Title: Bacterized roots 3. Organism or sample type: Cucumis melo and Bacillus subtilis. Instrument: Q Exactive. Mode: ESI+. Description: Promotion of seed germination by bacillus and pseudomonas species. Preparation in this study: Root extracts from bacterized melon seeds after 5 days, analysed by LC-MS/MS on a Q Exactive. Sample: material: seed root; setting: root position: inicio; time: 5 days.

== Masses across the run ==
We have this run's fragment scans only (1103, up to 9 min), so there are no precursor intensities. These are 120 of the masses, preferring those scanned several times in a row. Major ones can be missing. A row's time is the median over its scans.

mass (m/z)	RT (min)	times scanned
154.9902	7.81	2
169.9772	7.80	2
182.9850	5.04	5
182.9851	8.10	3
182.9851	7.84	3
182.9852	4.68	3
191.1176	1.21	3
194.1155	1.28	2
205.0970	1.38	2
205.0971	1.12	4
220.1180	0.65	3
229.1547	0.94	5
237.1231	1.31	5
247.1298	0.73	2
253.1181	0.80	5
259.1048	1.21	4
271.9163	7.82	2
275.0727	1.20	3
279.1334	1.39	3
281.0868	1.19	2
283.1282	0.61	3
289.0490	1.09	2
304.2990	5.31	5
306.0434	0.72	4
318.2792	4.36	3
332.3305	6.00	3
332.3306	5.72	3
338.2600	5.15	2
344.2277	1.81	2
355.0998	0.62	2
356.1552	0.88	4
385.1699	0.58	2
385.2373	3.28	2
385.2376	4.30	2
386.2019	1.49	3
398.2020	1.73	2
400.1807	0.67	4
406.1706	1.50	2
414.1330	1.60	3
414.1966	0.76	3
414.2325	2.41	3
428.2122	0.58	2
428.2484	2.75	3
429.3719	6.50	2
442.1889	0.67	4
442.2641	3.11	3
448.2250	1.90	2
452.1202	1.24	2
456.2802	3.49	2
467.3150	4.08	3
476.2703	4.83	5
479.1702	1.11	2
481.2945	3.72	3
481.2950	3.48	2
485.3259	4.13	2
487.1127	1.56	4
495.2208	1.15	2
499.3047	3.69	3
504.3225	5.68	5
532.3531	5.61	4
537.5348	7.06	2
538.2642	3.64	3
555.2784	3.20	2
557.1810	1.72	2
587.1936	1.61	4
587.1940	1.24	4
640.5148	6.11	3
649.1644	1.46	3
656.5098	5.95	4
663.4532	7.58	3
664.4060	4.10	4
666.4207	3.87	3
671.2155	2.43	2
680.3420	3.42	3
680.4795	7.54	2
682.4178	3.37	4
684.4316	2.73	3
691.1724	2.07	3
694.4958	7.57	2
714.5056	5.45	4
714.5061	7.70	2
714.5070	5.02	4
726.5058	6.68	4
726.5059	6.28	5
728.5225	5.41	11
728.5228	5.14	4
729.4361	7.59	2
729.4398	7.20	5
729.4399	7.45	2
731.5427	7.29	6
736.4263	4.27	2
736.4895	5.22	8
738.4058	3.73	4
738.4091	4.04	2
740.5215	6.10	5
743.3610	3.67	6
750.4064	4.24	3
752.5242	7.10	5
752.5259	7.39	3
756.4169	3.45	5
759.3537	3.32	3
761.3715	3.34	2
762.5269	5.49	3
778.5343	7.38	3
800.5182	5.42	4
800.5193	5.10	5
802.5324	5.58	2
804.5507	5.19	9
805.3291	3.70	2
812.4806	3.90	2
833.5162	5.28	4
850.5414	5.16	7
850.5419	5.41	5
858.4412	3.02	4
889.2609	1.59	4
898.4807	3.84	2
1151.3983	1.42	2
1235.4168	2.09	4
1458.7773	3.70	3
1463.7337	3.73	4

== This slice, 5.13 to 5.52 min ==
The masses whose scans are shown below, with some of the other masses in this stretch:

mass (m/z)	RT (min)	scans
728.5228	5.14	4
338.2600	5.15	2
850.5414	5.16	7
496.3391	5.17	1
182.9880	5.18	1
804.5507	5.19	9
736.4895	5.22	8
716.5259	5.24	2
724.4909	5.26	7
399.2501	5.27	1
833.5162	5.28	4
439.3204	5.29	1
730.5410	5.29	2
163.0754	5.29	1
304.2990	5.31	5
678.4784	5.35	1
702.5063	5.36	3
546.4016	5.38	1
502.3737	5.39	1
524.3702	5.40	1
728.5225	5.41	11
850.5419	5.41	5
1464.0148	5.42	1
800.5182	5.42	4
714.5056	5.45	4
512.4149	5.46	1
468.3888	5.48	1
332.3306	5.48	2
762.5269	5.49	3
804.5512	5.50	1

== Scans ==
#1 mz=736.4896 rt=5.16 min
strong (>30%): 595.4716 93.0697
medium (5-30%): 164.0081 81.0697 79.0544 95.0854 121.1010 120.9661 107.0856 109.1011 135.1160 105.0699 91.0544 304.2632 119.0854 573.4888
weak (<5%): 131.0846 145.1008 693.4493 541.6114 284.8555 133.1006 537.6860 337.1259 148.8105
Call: phosphatidylethanolamine; PE 36:6; C41H70NO8P; [M+H]+.
Peak formulas, by exact mass: 79.0544 C6H7+ | 81.0697 C6H9+ | 91.0544 C7H7+ | 93.0697 C7H9+ | 95.0854 C7H11+ | 105.0699 C8H9+ | 107.0856 C8H11+ | 109.1011 C8H13+ | 119.0854 C9H11+ | 121.1010 C9H13+ | 131.0846 C10H11+ | 135.1160 C10H15+ | 304.2632 C20H34NO+ | 573.4888 C37H65O4+ | 595.4716 C39H63O4+

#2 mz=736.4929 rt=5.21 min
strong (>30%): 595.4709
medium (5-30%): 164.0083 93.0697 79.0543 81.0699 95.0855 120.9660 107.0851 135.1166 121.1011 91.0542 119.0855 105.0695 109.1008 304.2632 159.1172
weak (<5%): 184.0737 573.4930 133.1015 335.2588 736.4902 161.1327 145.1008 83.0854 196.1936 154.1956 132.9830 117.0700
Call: phosphatidylethanolamine; PE 36:6; C41H70NO8P; [M+H]+. Sum composition; the individual chains are not resolved.
Peak formulas, by exact mass: 79.0543 C6H7+ | 81.0699 C6H9+ | 91.0542 C7H7+ | 93.0697 C7H9+ | 95.0855 C7H11+ | 105.0695 C8H9+ | 107.0851 C8H11+ | 109.1008 C8H13+ | 119.0855 C9H11+ | 121.1011 C9H13+ | 133.1015 C10H13+ | 135.1166 C10H15+ | 159.1172 C12H15+ | 304.2632 C20H34NO+ | 595.4709 C39H63O4+ | 736.4902 precursor

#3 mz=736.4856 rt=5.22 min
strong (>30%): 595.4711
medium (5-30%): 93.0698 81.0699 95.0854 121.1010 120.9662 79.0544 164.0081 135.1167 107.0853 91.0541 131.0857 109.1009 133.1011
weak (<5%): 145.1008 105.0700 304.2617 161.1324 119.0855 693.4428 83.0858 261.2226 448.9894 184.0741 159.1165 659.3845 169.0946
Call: Composition C41H71NO8P+; not identified further. Class: Glycerophospholipids.
Peak formulas, by exact mass: 79.0544 C6H7+ | 81.0699 C6H9+ | 91.0541 C7H7+ | 93.0698 C7H9+ | 95.0854 C7H11+ | 105.0700 C8H9+ | 107.0853 C8H11+ | 109.1009 C8H13+ | 121.1010 C9H13+ | 131.0857 C10H11+ | 133.1011 C10H13+ | 135.1167 C10H15+ | 145.1008 C11H13+ | 595.4711 C39H63O4+

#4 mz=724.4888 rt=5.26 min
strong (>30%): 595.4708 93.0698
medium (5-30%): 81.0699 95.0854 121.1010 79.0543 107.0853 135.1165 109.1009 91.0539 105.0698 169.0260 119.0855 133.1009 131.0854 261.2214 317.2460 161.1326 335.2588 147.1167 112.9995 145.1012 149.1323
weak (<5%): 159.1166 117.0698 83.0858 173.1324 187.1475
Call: Composition C38H72NNaO8P+; not identified further. This ion alone may not settle the call.
Peak formulas, by exact mass: 79.0543 C6H7+ | 81.0699 C6H9+ | 91.0539 C7H7+ | 93.0698 C7H9+ | 95.0854 C7H11+ | 105.0698 C8H9+ | 107.0853 C8H11+ | 109.1009 C8H13+ | 119.0855 C9H11+ | 121.1010 C9H13+ | 131.0854 C10H11+ | 133.1009 C10H13+ | 135.1165 C10H15+ | 145.1012 C11H13+ | 147.1167 C11H15+ | 149.1323 C11H17+ | 159.1166 C12H15+ | 161.1326 C12H17+ | 261.2214 C18H29O+ | 335.2588 C21H35O3+

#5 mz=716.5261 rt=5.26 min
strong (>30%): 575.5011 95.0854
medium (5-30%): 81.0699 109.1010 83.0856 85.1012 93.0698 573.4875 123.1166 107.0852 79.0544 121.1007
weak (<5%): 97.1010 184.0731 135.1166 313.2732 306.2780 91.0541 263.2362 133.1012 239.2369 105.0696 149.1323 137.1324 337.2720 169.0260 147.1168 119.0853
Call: Composition C39H75NO8P+; not identified further. Class: Glycerophospholipids.
Peak formulas, by exact mass: 79.0544 C6H7+ | 81.0699 C6H9+ | 83.0856 C6H11+ | 85.1012 C6H13+ | 93.0698 C7H9+ | 95.0854 C7H11+ | 97.1010 C7H13+ | 107.0852 C8H11+ | 109.1010 C8H13+ | 121.1007 C9H13+ | 123.1166 C9H15+ | 135.1166 C10H15+ | 184.0731 C5H15NO4P+ | 313.2732 C19H37O3+ | 573.4875 C37H65O4+ | 575.5011 C37H67O4+

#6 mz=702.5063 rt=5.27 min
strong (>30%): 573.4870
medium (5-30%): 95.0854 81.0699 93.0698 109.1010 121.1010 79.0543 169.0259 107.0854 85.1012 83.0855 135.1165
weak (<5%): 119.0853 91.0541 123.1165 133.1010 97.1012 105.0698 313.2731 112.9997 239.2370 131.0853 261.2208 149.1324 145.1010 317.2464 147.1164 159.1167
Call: Composition C38H73NO8P+; not identified further. Class: Glycerophospholipids.
Peak formulas, by exact mass: 79.0543 C6H7+ | 81.0699 C6H9+ | 83.0855 C6H11+ | 85.1012 C6H13+ | 91.0541 C7H7+ | 93.0698 C7H9+ | 95.0854 C7H11+ | 97.1012 C7H13+ | 105.0698 C8H9+ | 107.0854 C8H11+ | 109.1010 C8H13+ | 112.9997 CH6O4P+ | 119.0853 C9H11+ | 121.1010 C9H13+ | 123.1165 C9H15+ | 133.1010 C10H13+ | 135.1165 C10H15+ | 169.0259 C4H10O5P+ | 313.2731 C19H37O3+ | 573.4870 C37H65O4+

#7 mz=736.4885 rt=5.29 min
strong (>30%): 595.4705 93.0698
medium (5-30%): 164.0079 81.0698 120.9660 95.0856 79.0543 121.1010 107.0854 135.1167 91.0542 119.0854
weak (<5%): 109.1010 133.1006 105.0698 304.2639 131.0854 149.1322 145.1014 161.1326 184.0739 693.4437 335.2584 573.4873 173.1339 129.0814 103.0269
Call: Level 3: PE 36:6 | C41H70NO8P | [M+H]+.
Peak formulas, by exact mass: 79.0543 C6H7+ | 81.0698 C6H9+ | 91.0542 C7H7+ | 93.0698 C7H9+ | 95.0856 C7H11+ | 105.0698 C8H9+ | 107.0854 C8H11+ | 109.1010 C8H13+ | 119.0854 C9H11+ | 121.1010 C9H13+ | 133.1006 C10H13+ | 135.1167 C10H15+ | 304.2639 C20H34NO+ | 595.4705 C39H63O4+

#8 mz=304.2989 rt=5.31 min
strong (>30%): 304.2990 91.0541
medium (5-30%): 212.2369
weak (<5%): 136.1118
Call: Composition C21H38N+; not identified further. Class: Benzene and substituted derivatives.
Peak formulas, by exact mass: 91.0541 C7H7+ | 212.2369 C14H30N+ | 304.2990 precursor

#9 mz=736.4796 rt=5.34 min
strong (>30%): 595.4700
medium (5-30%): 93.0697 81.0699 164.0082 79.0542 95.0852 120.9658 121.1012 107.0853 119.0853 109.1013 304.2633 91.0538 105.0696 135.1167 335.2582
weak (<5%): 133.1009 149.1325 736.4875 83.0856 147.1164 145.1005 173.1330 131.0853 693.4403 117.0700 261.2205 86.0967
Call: By mass alone: 135.1167 C10H15+, 121.1012 C9H13+, 119.0853 C9H11+, 109.1013 C8H13+, 107.0853 C8H11+, 105.0696 C8H9+, 95.0852 C7H11+, 93.0697 C7H9+, 91.0538 C7H7+, 81.0699 C6H9+, 79.0542 C6H7+.

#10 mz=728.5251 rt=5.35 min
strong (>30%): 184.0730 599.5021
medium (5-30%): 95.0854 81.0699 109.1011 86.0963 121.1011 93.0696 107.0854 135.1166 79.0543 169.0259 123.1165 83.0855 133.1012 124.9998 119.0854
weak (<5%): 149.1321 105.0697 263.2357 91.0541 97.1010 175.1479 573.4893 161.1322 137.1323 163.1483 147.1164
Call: Level 3: PC 32:3 | C40H74NO8P | [M+H]+.
Peak formulas, by exact mass: 79.0543 C6H7+ | 81.0699 C6H9+ | 83.0855 C6H11+ | 86.0963 C5H12N+ | 91.0541 C7H7+ | 93.0696 C7H9+ | 95.0854 C7H11+ | 97.1010 C7H13+ | 105.0697 C8H9+ | 107.0854 C8H11+ | 109.1011 C8H13+ | 119.0854 C9H11+ | 121.1011 C9H13+ | 123.1165 C9H15+ | 124.9998 C2H6O4P+ | 133.1012 C10H13+ | 135.1166 C10H15+ | 149.1321 C11H17+ | 169.0259 C4H10O5P+ | 184.0730 C5H15NO4P+ | 263.2357 C18H31O+ | 599.5021 C39H67O4+

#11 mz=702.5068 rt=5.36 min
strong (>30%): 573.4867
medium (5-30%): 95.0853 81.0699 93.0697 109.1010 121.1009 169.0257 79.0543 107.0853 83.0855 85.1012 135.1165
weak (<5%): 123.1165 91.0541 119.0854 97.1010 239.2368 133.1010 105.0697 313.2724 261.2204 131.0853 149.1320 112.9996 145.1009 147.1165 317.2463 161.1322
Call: Composition C38H73NO8P+; not identified further. Class: Glycerophospholipids.
Peak formulas, by exact mass: 79.0543 C6H7+ | 81.0699 C6H9+ | 83.0855 C6H11+ | 85.1012 C6H13+ | 91.0541 C7H7+ | 93.0697 C7H9+ | 95.0853 C7H11+ | 97.1010 C7H13+ | 107.0853 C8H11+ | 109.1010 C8H13+ | 119.0854 C9H11+ | 121.1009 C9H13+ | 123.1165 C9H15+ | 135.1165 C10H15+ | 169.0257 C4H10O5P+ | 573.4867 C37H65O4+

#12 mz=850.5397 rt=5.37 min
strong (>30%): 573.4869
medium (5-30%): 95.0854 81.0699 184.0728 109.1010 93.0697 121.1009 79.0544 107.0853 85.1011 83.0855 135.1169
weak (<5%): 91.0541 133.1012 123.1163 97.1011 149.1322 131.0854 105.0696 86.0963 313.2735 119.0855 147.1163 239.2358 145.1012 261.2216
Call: [M+NH4]+ of PI 34:3, C43H77O13P (rule-based lipid annotation). Sum composition; the individual chains are not resolved.
Peak formulas, by exact mass: 79.0544 C6H7+ | 81.0699 C6H9+ | 83.0855 C6H11+ | 85.1011 C6H13+ | 91.0541 C7H7+ | 93.0697 C7H9+ | 95.0854 C7H11+ | 107.0853 C8H11+ | 109.1010 C8H13+ | 121.1009 C9H13+ | 133.1012 C10H13+ | 135.1169 C10H15+ | 573.4869 C37H65O4+

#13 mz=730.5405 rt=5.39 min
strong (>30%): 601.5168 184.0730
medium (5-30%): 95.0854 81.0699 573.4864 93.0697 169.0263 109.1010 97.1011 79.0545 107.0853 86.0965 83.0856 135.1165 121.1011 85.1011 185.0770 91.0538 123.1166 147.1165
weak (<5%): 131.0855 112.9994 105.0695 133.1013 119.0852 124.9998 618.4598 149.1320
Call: Lipid: PC 32:2 (C40H76NO8P, [M+H]+). Only the total of carbons and double bonds is known.
Peak formulas, by exact mass: 79.0545 C6H7+ | 81.0699 C6H9+ | 83.0856 C6H11+ | 85.1011 C6H13+ | 86.0965 C5H12N+ | 91.0538 C7H7+ | 93.0697 C7H9+ | 95.0854 C7H11+ | 97.1011 C7H13+ | 107.0853 C8H11+ | 109.1010 C8H13+ | 121.1011 C9H13+ | 123.1166 C9H15+ | 135.1165 C10H15+ | 147.1165 C11H15+ | 169.0263 C4H10O5P+ | 184.0730 C5H15NO4P+ | 573.4864 C37H65O4+ | 601.5168 C39H69O4+

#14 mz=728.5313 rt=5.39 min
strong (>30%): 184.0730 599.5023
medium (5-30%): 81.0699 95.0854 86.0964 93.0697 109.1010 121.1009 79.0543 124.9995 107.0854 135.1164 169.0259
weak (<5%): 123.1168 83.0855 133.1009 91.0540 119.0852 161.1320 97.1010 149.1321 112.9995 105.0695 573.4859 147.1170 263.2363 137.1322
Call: By mass alone: 135.1164 C10H15+, 121.1009 C9H13+, 109.1010 C8H13+, 107.0854 C8H11+, 95.0854 C7H11+, 93.0697 C7H9+, 86.0964 C5H12N+, 81.0699 C6H9+, 79.0543 C6H7+.

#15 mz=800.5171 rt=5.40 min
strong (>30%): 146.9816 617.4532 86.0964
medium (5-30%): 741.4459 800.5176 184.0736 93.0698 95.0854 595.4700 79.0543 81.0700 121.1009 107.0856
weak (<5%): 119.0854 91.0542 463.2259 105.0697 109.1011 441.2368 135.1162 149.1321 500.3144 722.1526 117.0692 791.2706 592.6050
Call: Ion C44H76NNaO8P+, likely [M+Na]+ of C44H76NO8P; structure open. Class: Glycerophospholipids.
Peak formulas, by exact mass: 79.0543 C6H7+ | 81.0700 C6H9+ | 86.0964 C5H12N+ | 91.0542 C7H7+ | 93.0698 C7H9+ | 95.0854 C7H11+ | 107.0856 C8H11+ | 119.0854 C9H11+ | 121.1009 C9H13+ | 146.9816 C2H5NaO4P+ | 741.4459 C41H67NaO8P+ | 800.5176 precursor

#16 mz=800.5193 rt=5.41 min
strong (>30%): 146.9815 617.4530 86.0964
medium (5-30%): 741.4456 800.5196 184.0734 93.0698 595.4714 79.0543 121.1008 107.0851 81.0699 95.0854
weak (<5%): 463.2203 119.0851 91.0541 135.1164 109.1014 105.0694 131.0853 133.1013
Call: Ion C44H76NNaO8P+, likely [M+Na]+ of C44H76NO8P; structure open. Class: Glycerophospholipids.
Peak formulas, by exact mass: 79.0543 C6H7+ | 81.0699 C6H9+ | 86.0964 C5H12N+ | 93.0698 C7H9+ | 95.0854 C7H11+ | 107.0851 C8H11+ | 121.1008 C9H13+ | 146.9815 C2H5NaO4P+ | 463.2203 C23H37NaO6P+ | 741.4456 C41H67NaO8P+ | 800.5196 precursor

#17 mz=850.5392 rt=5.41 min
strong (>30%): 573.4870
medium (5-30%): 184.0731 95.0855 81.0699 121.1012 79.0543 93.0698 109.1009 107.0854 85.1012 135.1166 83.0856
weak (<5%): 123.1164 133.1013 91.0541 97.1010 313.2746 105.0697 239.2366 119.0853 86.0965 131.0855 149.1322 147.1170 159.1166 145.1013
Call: Composition C43H81NO13P+; not identified further. Class: Glycerophospholipids.
Peak formulas, by exact mass: 79.0543 C6H7+ | 81.0699 C6H9+ | 83.0856 C6H11+ | 85.1012 C6H13+ | 91.0541 C7H7+ | 93.0698 C7H9+ | 95.0855 C7H11+ | 107.0854 C8H11+ | 109.1009 C8H13+ | 121.1012 C9H13+ | 123.1164 C9H15+ | 133.1013 C10H13+ | 135.1166 C10H15+ | 184.0731 C5H15NO4P+ | 573.4870 C37H65O4+

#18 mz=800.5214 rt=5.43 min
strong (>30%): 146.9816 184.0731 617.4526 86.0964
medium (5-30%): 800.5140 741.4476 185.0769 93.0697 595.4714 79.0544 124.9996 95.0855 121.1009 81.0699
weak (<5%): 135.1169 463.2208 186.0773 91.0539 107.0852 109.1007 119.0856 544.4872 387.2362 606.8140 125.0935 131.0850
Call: Composition C44H76NNaO8P+; not identified further. Class: Glycerophospholipids.
Peak formulas, by exact mass: 79.0544 C6H7+ | 81.0699 C6H9+ | 86.0964 C5H12N+ | 93.0697 C7H9+ | 95.0855 C7H11+ | 121.1009 C9H13+ | 146.9816 C2H5NaO4P+ | 741.4476 C41H67NaO8P+ | 800.5140 precursor

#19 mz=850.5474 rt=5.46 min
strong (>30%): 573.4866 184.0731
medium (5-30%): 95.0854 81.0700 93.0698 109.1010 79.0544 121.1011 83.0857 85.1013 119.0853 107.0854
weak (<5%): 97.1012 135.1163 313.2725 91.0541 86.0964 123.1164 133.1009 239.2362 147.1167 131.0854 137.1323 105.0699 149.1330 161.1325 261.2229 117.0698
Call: Composition C43H81NO13P+; not identified further. Class: Glycerophospholipids.
Peak formulas, by exact mass: 79.0544 C6H7+ | 81.0700 C6H9+ | 83.0857 C6H11+ | 85.1013 C6H13+ | 93.0698 C7H9+ | 95.0854 C7H11+ | 97.1012 C7H13+ | 107.0854 C8H11+ | 109.1010 C8H13+ | 119.0853 C9H11+ | 121.1011 C9H13+ | 135.1163 C10H15+ | 184.0731 C5H15NO4P+ | 313.2725 C19H37O3+ | 573.4866 C37H65O4+

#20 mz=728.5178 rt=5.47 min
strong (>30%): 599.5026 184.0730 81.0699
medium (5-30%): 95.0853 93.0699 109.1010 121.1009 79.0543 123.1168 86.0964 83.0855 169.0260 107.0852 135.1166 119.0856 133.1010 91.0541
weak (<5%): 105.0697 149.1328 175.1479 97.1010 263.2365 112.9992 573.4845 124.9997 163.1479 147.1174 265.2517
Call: Lipid: PC 32:3 (C40H74NO8P, [M+H]+).
Peak formulas, by exact mass: 79.0543 C6H7+ | 81.0699 C6H9+ | 83.0855 C6H11+ | 86.0964 C5H12N+ | 91.0541 C7H7+ | 93.0699 C7H9+ | 95.0853 C7H11+ | 97.1010 C7H13+ | 105.0697 C8H9+ | 107.0852 C8H11+ | 109.1010 C8H13+ | 112.9992 CH6O4P+ | 119.0856 C9H11+ | 121.1009 C9H13+ | 123.1168 C9H15+ | 133.1010 C10H13+ | 135.1166 C10H15+ | 149.1328 C11H17+ | 169.0260 C4H10O5P+ | 175.1479 C13H19+ | 184.0730 C5H15NO4P+ | 263.2365 C18H31O+ | 573.4845 C37H65O4+ | 599.5026 C39H67O4+

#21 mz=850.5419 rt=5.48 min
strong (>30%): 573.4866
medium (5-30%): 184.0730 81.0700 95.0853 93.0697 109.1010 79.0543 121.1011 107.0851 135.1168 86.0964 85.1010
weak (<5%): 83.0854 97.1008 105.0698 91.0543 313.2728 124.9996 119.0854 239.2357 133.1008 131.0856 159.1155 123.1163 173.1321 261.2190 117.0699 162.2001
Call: Composition C43H81NO13P+; not identified further. Class: Glycerophospholipids.
Peak formulas, by exact mass: 79.0543 C6H7+ | 81.0700 C6H9+ | 83.0854 C6H11+ | 85.1010 C6H13+ | 93.0697 C7H9+ | 95.0853 C7H11+ | 97.1008 C7H13+ | 107.0851 C8H11+ | 109.1010 C8H13+ | 121.1011 C9H13+ | 135.1168 C10H15+ | 184.0730 C5H15NO4P+ | 573.4866 C37H65O4+

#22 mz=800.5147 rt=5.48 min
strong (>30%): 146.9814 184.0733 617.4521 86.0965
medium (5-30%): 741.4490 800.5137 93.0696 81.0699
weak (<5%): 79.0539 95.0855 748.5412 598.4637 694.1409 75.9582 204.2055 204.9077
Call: Composition C44H76NNaO8P+; not identified further. Class: Glycerophospholipids.
Peak formulas, by exact mass: 79.0539 C6H7+ | 81.0699 C6H9+ | 86.0965 C5H12N+ | 93.0696 C7H9+ | 95.0855 C7H11+ | 146.9814 C2H5NaO4P+ | 741.4490 C41H67NaO8P+ | 800.5137 precursor

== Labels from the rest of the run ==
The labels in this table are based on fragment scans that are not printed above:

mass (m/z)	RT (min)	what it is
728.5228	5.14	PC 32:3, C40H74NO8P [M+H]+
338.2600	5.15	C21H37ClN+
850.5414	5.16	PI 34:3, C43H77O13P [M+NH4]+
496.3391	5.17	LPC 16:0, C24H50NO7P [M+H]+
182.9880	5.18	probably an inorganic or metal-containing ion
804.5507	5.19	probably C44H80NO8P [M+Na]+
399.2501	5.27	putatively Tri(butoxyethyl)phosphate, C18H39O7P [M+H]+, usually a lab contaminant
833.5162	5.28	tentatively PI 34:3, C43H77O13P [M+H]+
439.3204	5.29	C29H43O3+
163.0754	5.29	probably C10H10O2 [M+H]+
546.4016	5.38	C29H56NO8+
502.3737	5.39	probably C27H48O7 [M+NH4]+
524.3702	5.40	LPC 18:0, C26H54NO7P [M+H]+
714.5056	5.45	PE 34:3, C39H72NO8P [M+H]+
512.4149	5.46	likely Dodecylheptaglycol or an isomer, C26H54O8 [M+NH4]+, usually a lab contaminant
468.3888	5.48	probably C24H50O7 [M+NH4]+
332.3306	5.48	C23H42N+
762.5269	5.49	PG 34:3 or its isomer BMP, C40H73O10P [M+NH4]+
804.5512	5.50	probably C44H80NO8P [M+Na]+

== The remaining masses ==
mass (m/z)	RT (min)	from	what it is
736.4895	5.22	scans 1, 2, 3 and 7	PE 36:6, C41H70NO8P [M+H]+
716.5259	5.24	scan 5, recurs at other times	C39H75NO8P+ (perhaps background, or a peak's tail)
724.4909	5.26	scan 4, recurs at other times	probably C38H72NNaO8P+ (perhaps background, or a peak's tail)
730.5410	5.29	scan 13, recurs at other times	PC 32:2, C40H76NO8P [M+H]+ (perhaps background, or a peak's tail)
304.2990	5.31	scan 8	C21H38N+
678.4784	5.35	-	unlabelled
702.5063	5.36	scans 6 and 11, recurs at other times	C38H73NO8P+ (perhaps background, or a peak's tail)
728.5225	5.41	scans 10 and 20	PC 32:3, C40H74NO8P [M+H]+
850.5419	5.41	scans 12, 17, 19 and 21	PI 34:3, C43H77O13P [M+NH4]+
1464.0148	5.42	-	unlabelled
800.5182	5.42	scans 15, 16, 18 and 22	probably C44H76NO8P [M+Na]+